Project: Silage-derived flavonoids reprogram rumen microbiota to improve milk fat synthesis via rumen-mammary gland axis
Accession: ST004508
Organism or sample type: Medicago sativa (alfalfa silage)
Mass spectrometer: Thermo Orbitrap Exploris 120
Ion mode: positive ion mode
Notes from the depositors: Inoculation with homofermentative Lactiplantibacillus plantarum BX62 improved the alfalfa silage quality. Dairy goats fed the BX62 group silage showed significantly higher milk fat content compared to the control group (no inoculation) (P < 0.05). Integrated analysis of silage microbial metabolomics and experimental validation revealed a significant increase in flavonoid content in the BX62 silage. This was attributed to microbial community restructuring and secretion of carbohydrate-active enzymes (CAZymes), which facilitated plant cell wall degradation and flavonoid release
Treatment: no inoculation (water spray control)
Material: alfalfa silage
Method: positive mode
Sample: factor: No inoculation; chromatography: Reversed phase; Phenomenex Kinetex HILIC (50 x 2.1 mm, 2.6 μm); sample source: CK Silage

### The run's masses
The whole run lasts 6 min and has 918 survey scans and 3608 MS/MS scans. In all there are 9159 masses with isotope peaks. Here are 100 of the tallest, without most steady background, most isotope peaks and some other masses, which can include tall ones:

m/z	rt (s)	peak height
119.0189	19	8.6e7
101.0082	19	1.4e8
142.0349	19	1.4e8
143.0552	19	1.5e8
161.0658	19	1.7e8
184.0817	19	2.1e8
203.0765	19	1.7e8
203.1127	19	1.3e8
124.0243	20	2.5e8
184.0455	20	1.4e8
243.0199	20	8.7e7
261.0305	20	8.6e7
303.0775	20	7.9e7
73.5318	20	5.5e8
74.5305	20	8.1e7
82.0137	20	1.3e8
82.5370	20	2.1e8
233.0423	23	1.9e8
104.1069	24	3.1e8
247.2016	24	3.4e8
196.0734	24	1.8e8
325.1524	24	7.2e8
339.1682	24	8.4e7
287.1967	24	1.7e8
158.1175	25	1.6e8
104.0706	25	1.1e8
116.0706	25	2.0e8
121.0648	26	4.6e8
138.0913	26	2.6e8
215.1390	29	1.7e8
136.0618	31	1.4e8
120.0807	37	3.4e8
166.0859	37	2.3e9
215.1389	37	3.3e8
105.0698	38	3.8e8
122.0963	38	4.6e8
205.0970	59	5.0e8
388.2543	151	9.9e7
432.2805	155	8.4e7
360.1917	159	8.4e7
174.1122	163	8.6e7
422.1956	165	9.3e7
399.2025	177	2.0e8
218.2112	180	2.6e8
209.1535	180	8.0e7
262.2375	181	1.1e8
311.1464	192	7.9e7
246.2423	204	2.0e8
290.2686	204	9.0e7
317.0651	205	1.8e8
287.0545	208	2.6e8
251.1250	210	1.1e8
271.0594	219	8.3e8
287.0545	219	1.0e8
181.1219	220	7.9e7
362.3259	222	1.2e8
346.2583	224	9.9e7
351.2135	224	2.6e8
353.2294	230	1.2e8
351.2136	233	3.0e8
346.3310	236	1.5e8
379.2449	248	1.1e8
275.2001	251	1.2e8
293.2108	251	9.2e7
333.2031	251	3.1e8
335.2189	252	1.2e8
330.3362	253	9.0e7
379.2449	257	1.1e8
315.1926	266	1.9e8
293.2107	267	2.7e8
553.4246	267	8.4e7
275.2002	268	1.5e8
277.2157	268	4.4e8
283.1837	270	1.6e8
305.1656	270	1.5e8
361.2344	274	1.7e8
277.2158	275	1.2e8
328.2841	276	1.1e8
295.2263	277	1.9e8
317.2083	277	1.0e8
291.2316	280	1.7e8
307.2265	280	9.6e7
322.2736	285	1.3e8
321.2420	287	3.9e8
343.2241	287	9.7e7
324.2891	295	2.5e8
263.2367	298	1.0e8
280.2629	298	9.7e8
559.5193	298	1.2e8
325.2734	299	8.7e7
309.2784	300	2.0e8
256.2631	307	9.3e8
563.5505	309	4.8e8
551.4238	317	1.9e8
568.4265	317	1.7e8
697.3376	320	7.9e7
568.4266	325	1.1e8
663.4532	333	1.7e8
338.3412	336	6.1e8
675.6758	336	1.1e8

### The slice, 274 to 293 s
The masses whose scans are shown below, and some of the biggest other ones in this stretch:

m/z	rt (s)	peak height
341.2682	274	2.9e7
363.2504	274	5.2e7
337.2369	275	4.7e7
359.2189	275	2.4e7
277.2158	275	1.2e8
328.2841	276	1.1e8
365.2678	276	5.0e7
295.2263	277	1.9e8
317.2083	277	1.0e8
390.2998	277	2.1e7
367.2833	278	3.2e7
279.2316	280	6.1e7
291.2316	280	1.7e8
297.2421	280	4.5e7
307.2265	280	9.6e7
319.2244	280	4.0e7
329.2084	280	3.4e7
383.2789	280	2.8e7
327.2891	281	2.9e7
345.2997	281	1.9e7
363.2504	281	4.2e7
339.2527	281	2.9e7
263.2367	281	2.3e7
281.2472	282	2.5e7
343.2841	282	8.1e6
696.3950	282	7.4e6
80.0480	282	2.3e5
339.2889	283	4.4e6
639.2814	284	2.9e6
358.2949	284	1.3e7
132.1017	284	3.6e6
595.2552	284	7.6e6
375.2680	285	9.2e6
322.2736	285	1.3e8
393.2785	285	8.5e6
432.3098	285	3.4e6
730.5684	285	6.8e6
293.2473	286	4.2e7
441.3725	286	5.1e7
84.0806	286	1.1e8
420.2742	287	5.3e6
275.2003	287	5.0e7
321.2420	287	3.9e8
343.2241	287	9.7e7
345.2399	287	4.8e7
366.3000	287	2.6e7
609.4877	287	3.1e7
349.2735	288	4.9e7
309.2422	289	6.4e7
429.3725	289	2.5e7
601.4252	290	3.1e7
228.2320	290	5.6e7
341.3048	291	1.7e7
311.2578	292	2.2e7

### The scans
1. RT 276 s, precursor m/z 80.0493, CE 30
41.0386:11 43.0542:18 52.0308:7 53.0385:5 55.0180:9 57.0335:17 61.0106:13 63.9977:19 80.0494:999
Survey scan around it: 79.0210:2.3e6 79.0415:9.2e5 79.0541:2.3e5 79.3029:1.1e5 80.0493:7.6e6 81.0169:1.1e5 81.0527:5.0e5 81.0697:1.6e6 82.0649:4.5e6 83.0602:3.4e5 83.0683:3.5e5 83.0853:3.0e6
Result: Best ion formula, uncertain: C5H6N+.

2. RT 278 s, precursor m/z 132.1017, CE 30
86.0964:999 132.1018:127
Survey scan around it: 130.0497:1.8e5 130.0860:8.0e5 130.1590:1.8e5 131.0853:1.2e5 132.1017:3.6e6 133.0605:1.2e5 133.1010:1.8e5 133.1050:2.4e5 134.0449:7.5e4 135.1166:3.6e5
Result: C6H14NO2+; most likely C6H13NO2 as [M+H]+. No structure assigned. Class: Carboxylic acids and derivatives.
Peak formulas, by exact mass:
- 86.0964 C5H12N+ (CH2O2 lost)
- 132.1018 precursor
Candidates for C6H13NO2 [M+H]+, with the chance of each:
- 2-(propylamino)propanoic acid, CCCNC(C)C(=O)O: 0.07
- Leucine, CC(C)CC(N)C(=O)O: 0.07
- other: 0.86

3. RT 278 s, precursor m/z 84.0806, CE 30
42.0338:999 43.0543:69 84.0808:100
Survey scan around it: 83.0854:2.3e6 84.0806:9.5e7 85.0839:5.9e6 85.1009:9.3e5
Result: The ion is C5H10N+. Class: Organonitrogen compounds.
Peak formulas, by exact mass:
- 42.0338 C2H4N+ (C3H6 lost)
- 43.0543 C3H7+ (C2H3N lost)
- 84.0808 precursor

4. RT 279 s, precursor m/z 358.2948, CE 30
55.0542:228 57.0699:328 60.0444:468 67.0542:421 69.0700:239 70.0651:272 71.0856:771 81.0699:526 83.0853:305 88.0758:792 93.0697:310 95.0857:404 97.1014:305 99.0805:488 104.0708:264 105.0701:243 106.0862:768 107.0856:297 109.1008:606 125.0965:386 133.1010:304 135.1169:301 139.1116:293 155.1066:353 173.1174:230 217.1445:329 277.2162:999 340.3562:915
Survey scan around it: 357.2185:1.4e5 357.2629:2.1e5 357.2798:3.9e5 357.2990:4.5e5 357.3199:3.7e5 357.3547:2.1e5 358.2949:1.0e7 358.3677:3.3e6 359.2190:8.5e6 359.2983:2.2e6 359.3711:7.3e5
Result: Best ion formula, uncertain: C20H40NO4+.
Peak formulas, by exact mass:
- 55.0542 C4H7+
- 57.0699 C4H9+
- 67.0542 C5H7+
- 69.0700 C5H9+
- 71.0856 C5H11+
- 81.0699 C6H9+
- 83.0853 C6H11+
- 93.0697 C7H9+
- 95.0857 C7H11+
- 97.1014 C7H13+
- 99.0805 C6H11O+
- 105.0701 C8H9+
- 107.0856 C8H11+
- 109.1008 C8H13+
- 125.0965 C8H13O+
- 133.1010 C10H13+
- 135.1169 C10H15+
- 139.1116 C9H15O+
- 155.1066 C9H15O2+
- 173.1174 C9H17O3+
- 217.1445 C11H21O4+
- 277.2162 C18H29O2+

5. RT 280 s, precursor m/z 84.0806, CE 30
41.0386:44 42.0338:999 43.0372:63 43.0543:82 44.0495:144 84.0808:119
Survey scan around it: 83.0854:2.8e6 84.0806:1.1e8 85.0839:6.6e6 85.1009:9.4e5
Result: The ion is C5H10N+. Class: Organonitrogen compounds.
Peak formulas, by exact mass:
- 41.0386 C3H5+ (C2H5N lost)
- 42.0338 C2H4N+ (C3H6 lost)
- 43.0543 C3H7+ (C2H3N lost)
- 44.0495 C2H6N+ (C3H4 lost)
- 84.0808 precursor

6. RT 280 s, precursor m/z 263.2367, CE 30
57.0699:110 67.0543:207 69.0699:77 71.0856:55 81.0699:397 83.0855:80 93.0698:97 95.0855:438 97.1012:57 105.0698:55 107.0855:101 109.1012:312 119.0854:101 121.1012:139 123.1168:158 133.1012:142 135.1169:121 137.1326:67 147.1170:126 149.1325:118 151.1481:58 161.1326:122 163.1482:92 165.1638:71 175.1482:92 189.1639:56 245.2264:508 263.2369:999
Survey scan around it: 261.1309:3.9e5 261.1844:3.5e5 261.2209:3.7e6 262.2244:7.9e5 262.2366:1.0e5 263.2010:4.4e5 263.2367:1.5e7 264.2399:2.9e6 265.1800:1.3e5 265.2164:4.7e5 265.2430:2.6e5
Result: The ion is C18H31O+. Class: Fatty Acyls.
Peak formulas, by exact mass:
- 57.0699 C4H9+
- 67.0543 C5H7+
- 69.0699 C5H9+
- 71.0856 C5H11+
- 81.0699 C6H9+
- 83.0855 C6H11+
- 93.0698 C7H9+
- 95.0855 C7H11+
- 97.1012 C7H13+
- 105.0698 C8H9+
- 107.0855 C8H11+
- 109.1012 C8H13+
- 119.0854 C9H11+
- 121.1012 C9H13+
- 123.1168 C9H15+
- 133.1012 C10H13+
- 135.1169 C10H15+
- 137.1326 C10H17+
- 147.1170 C11H15+
- 149.1325 C11H17+
- 151.1481 C11H19+
- 161.1326 C12H17+
- 163.1482 C12H19+
- 165.1638 C12H21+ (C6H10O lost)
- 175.1482 C13H19+ (C5H12O lost)
- 189.1639 C14H21+ (C4H10O lost)
- 245.2264 C18H29+ (H2O lost)
- 263.2369 precursor

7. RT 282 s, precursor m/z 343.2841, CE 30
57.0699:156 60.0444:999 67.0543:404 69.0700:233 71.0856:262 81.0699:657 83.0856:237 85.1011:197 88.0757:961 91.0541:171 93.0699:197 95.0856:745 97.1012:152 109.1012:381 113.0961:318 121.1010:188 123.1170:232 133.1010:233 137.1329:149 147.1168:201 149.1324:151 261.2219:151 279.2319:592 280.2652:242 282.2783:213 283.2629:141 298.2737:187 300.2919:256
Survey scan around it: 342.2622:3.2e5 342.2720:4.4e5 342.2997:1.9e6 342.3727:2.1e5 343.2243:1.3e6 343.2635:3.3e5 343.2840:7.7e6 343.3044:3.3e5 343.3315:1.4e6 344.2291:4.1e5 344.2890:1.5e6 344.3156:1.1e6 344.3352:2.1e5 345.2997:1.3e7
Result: The ion is C20H39O4+. Class: Fatty Acyls.
Peak formulas, by exact mass:
- 57.0699 C4H9+
- 67.0543 C5H7+
- 69.0700 C5H9+
- 71.0856 C5H11+
- 81.0699 C6H9+
- 83.0856 C6H11+
- 85.1011 C6H13+
- 91.0541 C7H7+
- 93.0699 C7H9+
- 95.0856 C7H11+
- 97.1012 C7H13+
- 109.1012 C8H13+
- 113.0961 C7H13O+
- 121.1010 C9H13+
- 123.1170 C9H15+
- 133.1010 C10H13+
- 137.1329 C10H17+
- 147.1168 C11H15+
- 149.1324 C11H17+
- 261.2219 C18H29O+
- 279.2319 C18H31O2+
- 283.2629 C18H35O2+ (C2H4O2 lost)

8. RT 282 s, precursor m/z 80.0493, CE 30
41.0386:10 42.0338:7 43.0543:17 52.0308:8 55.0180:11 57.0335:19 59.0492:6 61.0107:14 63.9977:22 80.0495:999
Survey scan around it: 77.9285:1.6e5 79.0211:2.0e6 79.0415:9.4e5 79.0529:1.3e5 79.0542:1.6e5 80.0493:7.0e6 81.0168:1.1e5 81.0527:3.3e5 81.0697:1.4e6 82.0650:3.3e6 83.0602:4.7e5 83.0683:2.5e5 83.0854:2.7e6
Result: Best ion formula, uncertain: C5H6N+.

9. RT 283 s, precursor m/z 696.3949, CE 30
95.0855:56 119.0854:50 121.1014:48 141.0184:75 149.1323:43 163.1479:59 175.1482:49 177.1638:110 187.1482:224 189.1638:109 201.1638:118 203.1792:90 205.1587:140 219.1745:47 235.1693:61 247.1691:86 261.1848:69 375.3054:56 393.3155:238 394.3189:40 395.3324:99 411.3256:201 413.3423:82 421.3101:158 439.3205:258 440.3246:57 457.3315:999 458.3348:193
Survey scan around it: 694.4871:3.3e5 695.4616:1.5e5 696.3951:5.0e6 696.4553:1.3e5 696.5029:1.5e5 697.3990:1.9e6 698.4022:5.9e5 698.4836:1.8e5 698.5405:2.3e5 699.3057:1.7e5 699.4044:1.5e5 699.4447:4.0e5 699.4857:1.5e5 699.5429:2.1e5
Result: Likely Medicagenic acid 3-O-b-glucuronide, CC1(C)CCC2(C(=O)O)CCC3(C)C(=CCC4C5(C)CC(O)C(OC6OC(C(=O)O)C(O)C(O)C6O)C(C)(C(=O)O)C5CCC43C)C2C1 or a close isomer (C36H54O12, [M+NH4]+).
Peak formulas, by exact mass:
- 95.0855 C7H11+
- 119.0854 C9H11+
- 121.1014 C9H13+
- 141.0184 C6H5O4+
- 149.1323 C11H17+
- 163.1479 C12H19+
- 175.1482 C13H19+
- 177.1638 C13H21+
- 187.1482 C14H19+
- 189.1638 C14H21+
- 201.1638 C15H21+
- 203.1792 C15H23+
- 205.1587 C14H21O+
- 219.1745 C15H23O+
- 235.1693 C15H23O2+
- 247.1691 C16H23O2+
- 261.1848 C17H25O2+
- 375.3054 C28H39+
- 393.3155 C28H41O+
- 395.3324 C28H43O+
- 411.3256 C28H43O2+
- 413.3423 C28H45O2+
- 421.3101 C29H41O2+
- 439.3205 C29H43O3+
- 457.3315 C29H45O4+
Candidates for C36H54O12 [M+NH4]+, with the chance of each:
- Medicagenic acid 3-O-b-glucuronide, CC1(C)CCC2(C(=O)O)CCC3(C)C(=CCC4C5(C)CC(O)C(OC6OC(C(=O)O)C(O)C(O)C6O)C(C)(C(=O)O)C5CCC43C)C2C1: 0.10
- other: 0.90

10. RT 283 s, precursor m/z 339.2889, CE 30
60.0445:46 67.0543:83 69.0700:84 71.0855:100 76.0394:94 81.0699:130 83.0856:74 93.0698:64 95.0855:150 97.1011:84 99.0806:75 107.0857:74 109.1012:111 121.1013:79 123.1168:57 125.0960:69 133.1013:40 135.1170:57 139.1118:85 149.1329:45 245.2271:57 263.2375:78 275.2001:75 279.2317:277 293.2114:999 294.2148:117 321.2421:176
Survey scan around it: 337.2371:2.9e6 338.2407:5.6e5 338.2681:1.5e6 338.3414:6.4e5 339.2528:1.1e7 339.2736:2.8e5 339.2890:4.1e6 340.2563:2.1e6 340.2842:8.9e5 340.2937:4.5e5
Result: The ion is C21H39O3+. Some main peaks are unassigned, so the spectrum may be mixed. The spectrum may be mixed.

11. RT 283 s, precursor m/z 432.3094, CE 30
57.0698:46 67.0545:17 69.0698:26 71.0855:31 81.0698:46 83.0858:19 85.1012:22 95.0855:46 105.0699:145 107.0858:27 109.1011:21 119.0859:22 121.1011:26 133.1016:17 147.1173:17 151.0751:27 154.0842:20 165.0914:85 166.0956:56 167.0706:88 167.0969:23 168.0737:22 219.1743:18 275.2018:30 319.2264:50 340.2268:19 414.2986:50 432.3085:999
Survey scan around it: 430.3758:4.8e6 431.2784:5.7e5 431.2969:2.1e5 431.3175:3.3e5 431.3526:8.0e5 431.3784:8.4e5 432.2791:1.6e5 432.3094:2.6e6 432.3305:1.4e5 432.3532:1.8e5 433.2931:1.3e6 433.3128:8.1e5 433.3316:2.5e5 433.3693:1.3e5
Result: Best ion formula, uncertain: C24H43NNaO4+.
Peak formulas, by exact mass:
- 57.0698 C4H9+
- 67.0545 C5H7+
- 69.0698 C5H9+
- 71.0855 C5H11+
- 81.0698 C6H9+
- 83.0858 C6H11+
- 85.1012 C6H13+
- 95.0855 C7H11+
- 105.0699 C8H9+
- 107.0858 C8H11+
- 109.1011 C8H13+
- 119.0859 C9H11+
- 121.1011 C9H13+
- 133.1016 C10H13+
- 147.1173 C11H15+
- 151.0751 C9H11O2+
- 154.0842 C6H13NNaO2+
- 165.0914 C10H13O2+
- 167.0706 C9H11O3+
- 219.1743 C15H23O+
- 275.2018 C18H27O2+
- 319.2264 C20H31O3+
- 414.2986 C24H41NNaO3+ (H2O lost)
- 432.3085 precursor

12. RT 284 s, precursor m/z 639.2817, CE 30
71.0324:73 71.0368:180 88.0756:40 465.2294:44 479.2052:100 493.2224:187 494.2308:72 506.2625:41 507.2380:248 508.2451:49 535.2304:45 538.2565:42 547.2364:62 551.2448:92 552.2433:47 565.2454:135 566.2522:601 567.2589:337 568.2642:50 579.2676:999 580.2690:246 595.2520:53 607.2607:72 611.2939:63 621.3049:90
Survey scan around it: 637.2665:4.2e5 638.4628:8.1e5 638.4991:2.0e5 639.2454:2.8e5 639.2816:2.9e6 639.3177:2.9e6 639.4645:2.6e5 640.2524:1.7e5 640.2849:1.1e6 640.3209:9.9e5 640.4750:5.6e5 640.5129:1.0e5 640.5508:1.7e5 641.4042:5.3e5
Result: C36H39N4O7+; most likely C36H38N4O7 as [M+H]+. No structure assigned. Class: Tetrapyrroles and derivatives. The spectrum may be mixed.
Peak formulas, by exact mass:
- 88.0756 C4H10NO+
- 465.2294 C29H29N4O2+
- 479.2052 C28H31O7+
- 508.2451 C28H34N3O6+
- 565.2454 C33H33N4O5+ (C3H6O2 lost)
- 567.2589 C33H35N4O5+ (C3H4O2 lost)

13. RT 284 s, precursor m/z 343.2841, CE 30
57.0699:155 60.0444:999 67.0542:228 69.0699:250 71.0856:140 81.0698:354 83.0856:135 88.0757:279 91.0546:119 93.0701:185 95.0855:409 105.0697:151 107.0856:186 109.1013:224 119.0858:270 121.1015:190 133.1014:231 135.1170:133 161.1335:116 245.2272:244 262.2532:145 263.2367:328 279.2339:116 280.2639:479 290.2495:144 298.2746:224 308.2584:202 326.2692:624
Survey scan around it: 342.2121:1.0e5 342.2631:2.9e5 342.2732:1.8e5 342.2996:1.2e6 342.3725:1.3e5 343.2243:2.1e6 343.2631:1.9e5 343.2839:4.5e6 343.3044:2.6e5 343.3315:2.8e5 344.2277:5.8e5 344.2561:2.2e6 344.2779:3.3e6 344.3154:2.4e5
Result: The ion is C20H39O4+. Class: Fatty Acyls.
Peak formulas, by exact mass:
- 57.0699 C4H9+
- 67.0542 C5H7+
- 69.0699 C5H9+
- 71.0856 C5H11+
- 81.0698 C6H9+
- 83.0856 C6H11+
- 91.0546 C7H7+
- 93.0701 C7H9+
- 95.0855 C7H11+
- 105.0697 C8H9+
- 107.0856 C8H11+
- 109.1013 C8H13+
- 119.0858 C9H11+
- 121.1015 C9H13+
- 133.1014 C10H13+
- 135.1170 C10H15+
- 245.2272 C18H29+
- 263.2367 C18H31O+

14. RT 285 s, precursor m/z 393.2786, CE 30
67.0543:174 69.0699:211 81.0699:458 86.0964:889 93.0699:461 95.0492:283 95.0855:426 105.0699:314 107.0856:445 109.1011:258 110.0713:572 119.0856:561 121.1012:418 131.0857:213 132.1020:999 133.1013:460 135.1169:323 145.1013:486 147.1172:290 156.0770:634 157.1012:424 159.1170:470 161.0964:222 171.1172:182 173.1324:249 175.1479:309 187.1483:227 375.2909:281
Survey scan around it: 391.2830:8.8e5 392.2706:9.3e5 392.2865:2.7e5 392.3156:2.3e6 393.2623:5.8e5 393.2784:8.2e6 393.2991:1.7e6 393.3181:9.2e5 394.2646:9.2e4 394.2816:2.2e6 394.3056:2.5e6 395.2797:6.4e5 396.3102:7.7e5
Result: Low-mass fragments fit 173.1324 C13H17+, 171.1172 C13H15+, 159.1170 C12H15+, 157.1012 C12H13+, 147.1172 C11H15+, 145.1013 C11H13+, 135.1169 C10H15+, 133.1013 C10H13+, 132.1020 C6H14NO2+, 131.0857 C10H11+, 121.1012 C9H13+, 119.0856 C9H11+, 110.0713 C5H8N3+, 109.1011 C8H13+, 107.0856 C8H11+, 105.0699 C8H9+, 95.0855 C7H11+, 95.0492 C6H7O+, 93.0699 C7H9+, 86.0964 C5H12N+, 81.0699 C6H9+, 69.0699 C5H9+, 67.0543 C5H7+. Commonly read as 110.0713 (histidine immonium), 86.0964 (leucine or isoleucine immonium), though other structures fit.

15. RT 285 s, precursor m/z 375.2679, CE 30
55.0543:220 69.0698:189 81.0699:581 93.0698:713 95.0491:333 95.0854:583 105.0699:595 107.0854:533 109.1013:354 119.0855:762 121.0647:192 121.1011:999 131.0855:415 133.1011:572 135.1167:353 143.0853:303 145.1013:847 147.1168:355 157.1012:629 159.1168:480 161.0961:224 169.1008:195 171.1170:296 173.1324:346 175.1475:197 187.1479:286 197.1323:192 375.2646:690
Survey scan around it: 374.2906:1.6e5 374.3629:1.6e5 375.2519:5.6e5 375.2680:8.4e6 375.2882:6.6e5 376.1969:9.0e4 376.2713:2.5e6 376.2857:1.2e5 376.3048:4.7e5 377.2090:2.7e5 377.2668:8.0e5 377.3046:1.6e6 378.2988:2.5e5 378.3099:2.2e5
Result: Tentative formulas, best first: C27H35O+, score 0.90. Under C27H35O+: assigned ions: 197.1323 C15H17+, 187.1479 C14H19+, 175.1475 C13H19+, 173.1324 C13H17+, 171.1170 C13H15+, 169.1008 C13H13+, 161.0961 C11H13O+, 159.1168 C12H15+, 157.1012 C12H13+, 147.1168 C11H15+, 145.1013 C11H13+, 143.0853 C11H11+, 135.1167 C10H15+, 133.1011 C10H13+, 131.0855 C10H11+, 121.1011 C9H13+, 121.0647 C8H9O+, 119.0855 C9H11+, 109.1013 C8H13+, 107.0854 C8H11+, 105.0699 C8H9+, 95.0854 C7H11+, 95.0491 C6H7O+, 93.0698 C7H9+, 81.0699 C6H9+, 69.0698 C5H9+, 55.0543 C4H7+.

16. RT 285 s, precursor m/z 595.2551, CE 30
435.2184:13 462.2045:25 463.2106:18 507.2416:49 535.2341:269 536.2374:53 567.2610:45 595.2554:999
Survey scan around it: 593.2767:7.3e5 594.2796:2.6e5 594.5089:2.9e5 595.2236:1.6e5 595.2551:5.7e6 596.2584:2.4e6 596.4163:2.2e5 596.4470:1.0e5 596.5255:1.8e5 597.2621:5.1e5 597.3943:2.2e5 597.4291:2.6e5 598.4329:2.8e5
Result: Mass differences fit CO to 567.2610, C2H4O2 to 535.2341.

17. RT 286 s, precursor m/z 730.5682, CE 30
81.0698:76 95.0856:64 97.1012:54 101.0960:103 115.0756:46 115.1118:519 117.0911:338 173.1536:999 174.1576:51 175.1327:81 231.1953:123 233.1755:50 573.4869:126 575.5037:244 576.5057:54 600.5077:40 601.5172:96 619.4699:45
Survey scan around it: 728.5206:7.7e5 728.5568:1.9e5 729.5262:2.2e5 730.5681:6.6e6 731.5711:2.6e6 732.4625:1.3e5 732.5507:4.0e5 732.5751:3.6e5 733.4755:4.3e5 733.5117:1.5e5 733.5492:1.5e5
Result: Best ion formula, uncertain: C37H80NO12+.
Peak formulas, by exact mass:
- 81.0698 C6H9+
- 95.0856 C7H11+
- 97.1012 C7H13+
- 101.0960 C6H13O+
- 115.0756 C6H11O2+
- 115.1118 C7H15O+
- 117.0911 C6H13O2+
- 173.1536 C10H21O2+
- 175.1327 C9H19O3+
- 231.1953 C13H27O3+
- 233.1755 C12H25O4+

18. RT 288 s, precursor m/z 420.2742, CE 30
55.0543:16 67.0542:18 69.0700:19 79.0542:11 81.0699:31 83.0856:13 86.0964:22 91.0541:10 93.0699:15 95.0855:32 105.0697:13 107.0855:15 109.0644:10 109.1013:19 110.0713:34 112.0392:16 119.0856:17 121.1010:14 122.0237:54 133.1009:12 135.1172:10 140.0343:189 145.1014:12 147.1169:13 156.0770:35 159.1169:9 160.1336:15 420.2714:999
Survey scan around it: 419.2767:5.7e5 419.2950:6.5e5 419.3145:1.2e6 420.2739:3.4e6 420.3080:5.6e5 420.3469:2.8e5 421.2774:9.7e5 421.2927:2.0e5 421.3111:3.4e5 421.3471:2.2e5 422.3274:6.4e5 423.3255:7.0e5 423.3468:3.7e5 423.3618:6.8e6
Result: Tentative formulas, best first: C24H38NO5+, score 0.81. Under C24H38NO5+: fragments: 160.1336 C8H18NO2+, 159.1169 C12H15+, 147.1169 C11H15+, 145.1014 C11H13+, 135.1172 C10H15+, 133.1009 C10H13+, 121.1010 C9H13+, 119.0856 C9H11+, 109.1013 C8H13+, 109.0644 C7H9O+, 107.0855 C8H11+, 105.0697 C8H9+, 95.0855 C7H11+, 93.0699 C7H9+, 91.0541 C7H7+, 83.0856 C6H11+, 81.0699 C6H9+, 79.0542 C6H7+, 69.0700 C5H9+, 67.0542 C5H7+, 55.0543 C4H7+.

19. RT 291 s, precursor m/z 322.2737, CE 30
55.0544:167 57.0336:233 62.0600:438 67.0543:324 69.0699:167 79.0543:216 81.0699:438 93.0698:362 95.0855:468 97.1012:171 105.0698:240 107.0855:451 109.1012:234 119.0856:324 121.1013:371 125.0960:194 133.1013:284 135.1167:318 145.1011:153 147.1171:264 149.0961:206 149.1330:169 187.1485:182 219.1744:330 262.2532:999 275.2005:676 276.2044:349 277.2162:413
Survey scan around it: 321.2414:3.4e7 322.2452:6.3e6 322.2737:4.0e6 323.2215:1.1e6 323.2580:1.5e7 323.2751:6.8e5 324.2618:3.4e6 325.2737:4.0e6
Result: The ion is C20H36NO2+.
Peak formulas, by exact mass:
- 55.0544 C4H7+
- 57.0336 C3H5O+
- 67.0543 C5H7+
- 69.0699 C5H9+
- 79.0543 C6H7+
- 81.0699 C6H9+
- 93.0698 C7H9+
- 95.0855 C7H11+
- 97.1012 C7H13+
- 105.0698 C8H9+
- 107.0855 C8H11+
- 109.1012 C8H13+
- 119.0856 C9H11+
- 121.1013 C9H13+
- 125.0960 C8H13O+
- 133.1013 C10H13+
- 135.1167 C10H15+
- 145.1011 C11H13+
- 147.1171 C11H15+
- 149.0961 C10H13O+
- 149.1330 C11H17+
- 219.1744 C15H23O+
- 262.2532 C18H32N+ (C2H4O2 lost)
- 277.2162 C18H29O2+ (C2H7N lost)

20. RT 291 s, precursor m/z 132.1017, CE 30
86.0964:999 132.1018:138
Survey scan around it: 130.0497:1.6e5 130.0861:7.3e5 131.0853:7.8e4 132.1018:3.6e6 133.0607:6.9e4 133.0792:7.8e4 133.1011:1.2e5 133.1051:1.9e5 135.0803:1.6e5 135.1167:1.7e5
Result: The ion is C6H14NO2+. Class: Carboxylic acids and derivatives. May be an in-source fragment.
Peak formulas, by exact mass:
- 86.0964 C5H12N+ (CH2O2 lost)
- 132.1018 precursor

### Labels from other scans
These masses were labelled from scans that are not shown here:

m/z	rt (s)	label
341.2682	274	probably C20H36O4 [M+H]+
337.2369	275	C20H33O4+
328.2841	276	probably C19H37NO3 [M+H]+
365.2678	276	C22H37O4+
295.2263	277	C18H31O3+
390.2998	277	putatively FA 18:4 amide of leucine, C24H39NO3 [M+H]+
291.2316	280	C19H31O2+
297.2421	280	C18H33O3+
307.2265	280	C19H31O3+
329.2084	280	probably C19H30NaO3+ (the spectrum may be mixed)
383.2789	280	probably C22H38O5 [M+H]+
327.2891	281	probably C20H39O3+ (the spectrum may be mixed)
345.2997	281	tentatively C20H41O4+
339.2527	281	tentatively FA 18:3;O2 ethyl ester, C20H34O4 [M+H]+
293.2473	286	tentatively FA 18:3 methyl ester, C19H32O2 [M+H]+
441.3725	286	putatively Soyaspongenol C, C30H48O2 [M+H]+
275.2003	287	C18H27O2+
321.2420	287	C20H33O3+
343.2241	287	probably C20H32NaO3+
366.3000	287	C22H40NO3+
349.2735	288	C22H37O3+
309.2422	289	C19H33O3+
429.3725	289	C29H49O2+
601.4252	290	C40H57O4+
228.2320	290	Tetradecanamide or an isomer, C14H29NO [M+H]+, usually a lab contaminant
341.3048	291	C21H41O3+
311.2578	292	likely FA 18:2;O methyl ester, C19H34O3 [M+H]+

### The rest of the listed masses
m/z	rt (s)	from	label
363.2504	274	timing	probably [M+Na]+ of the molecule that gives 341.2682 (C20H36O4)
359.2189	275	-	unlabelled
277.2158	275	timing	probably [M+H-H2O]+ of the molecule that gives 295.2263 (C18H30O3)
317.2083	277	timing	probably [M+Na]+ of the molecule that gives 295.2263 (C18H30O3)
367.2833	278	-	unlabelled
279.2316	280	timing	probably [M+H-H2O]+ of the molecule that gives 297.2421 (C18H32O3)
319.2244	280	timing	probably [M+Na]+ of the molecule that gives 297.2421 (C18H32O3)
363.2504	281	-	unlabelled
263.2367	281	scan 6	C18H31O+
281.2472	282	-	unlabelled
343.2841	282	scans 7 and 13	C20H39O4+
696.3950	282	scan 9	likely Medicagenic acid 3-O-b-glucuronide or an isomer, C36H54O12 [M+NH4]+
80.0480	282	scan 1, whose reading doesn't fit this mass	unlabelled
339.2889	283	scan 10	probably C21H39O3+ (the spectrum may be mixed)
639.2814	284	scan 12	probably C36H38N4O7 [M+H]+ (the spectrum may be mixed)
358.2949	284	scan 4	tentatively C20H40NO4+
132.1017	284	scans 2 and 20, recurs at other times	probably C6H13NO2 [M+H]+ (perhaps background, or a peak's tail)
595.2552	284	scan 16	unlabelled
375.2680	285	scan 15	unlabelled
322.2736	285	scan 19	C20H36NO2+
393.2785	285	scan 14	unlabelled
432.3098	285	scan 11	tentatively C24H43NNaO4+
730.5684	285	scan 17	tentatively C37H80NO12+
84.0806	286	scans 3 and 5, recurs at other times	C5H10N+ (perhaps background, or a peak's tail)
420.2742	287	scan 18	unlabelled
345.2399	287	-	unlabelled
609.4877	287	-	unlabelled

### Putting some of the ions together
- At 274 s, 2 masses probably come from one molecule, C20H36O4: 341.2682 [M+H]+ and 363.2504 [M+Na]+.
- At 277 s, 3 masses probably come from one molecule, C18H30O3: 295.2263 [M+H]+, 317.2083 [M+Na]+ and 277.2158 [M+H-H2O]+.
- At 280 s, 3 masses probably come from one molecule, C18H32O3: 297.2421 [M+H]+, 319.2244 [M+Na]+ and 279.2316 [M+H-H2O]+.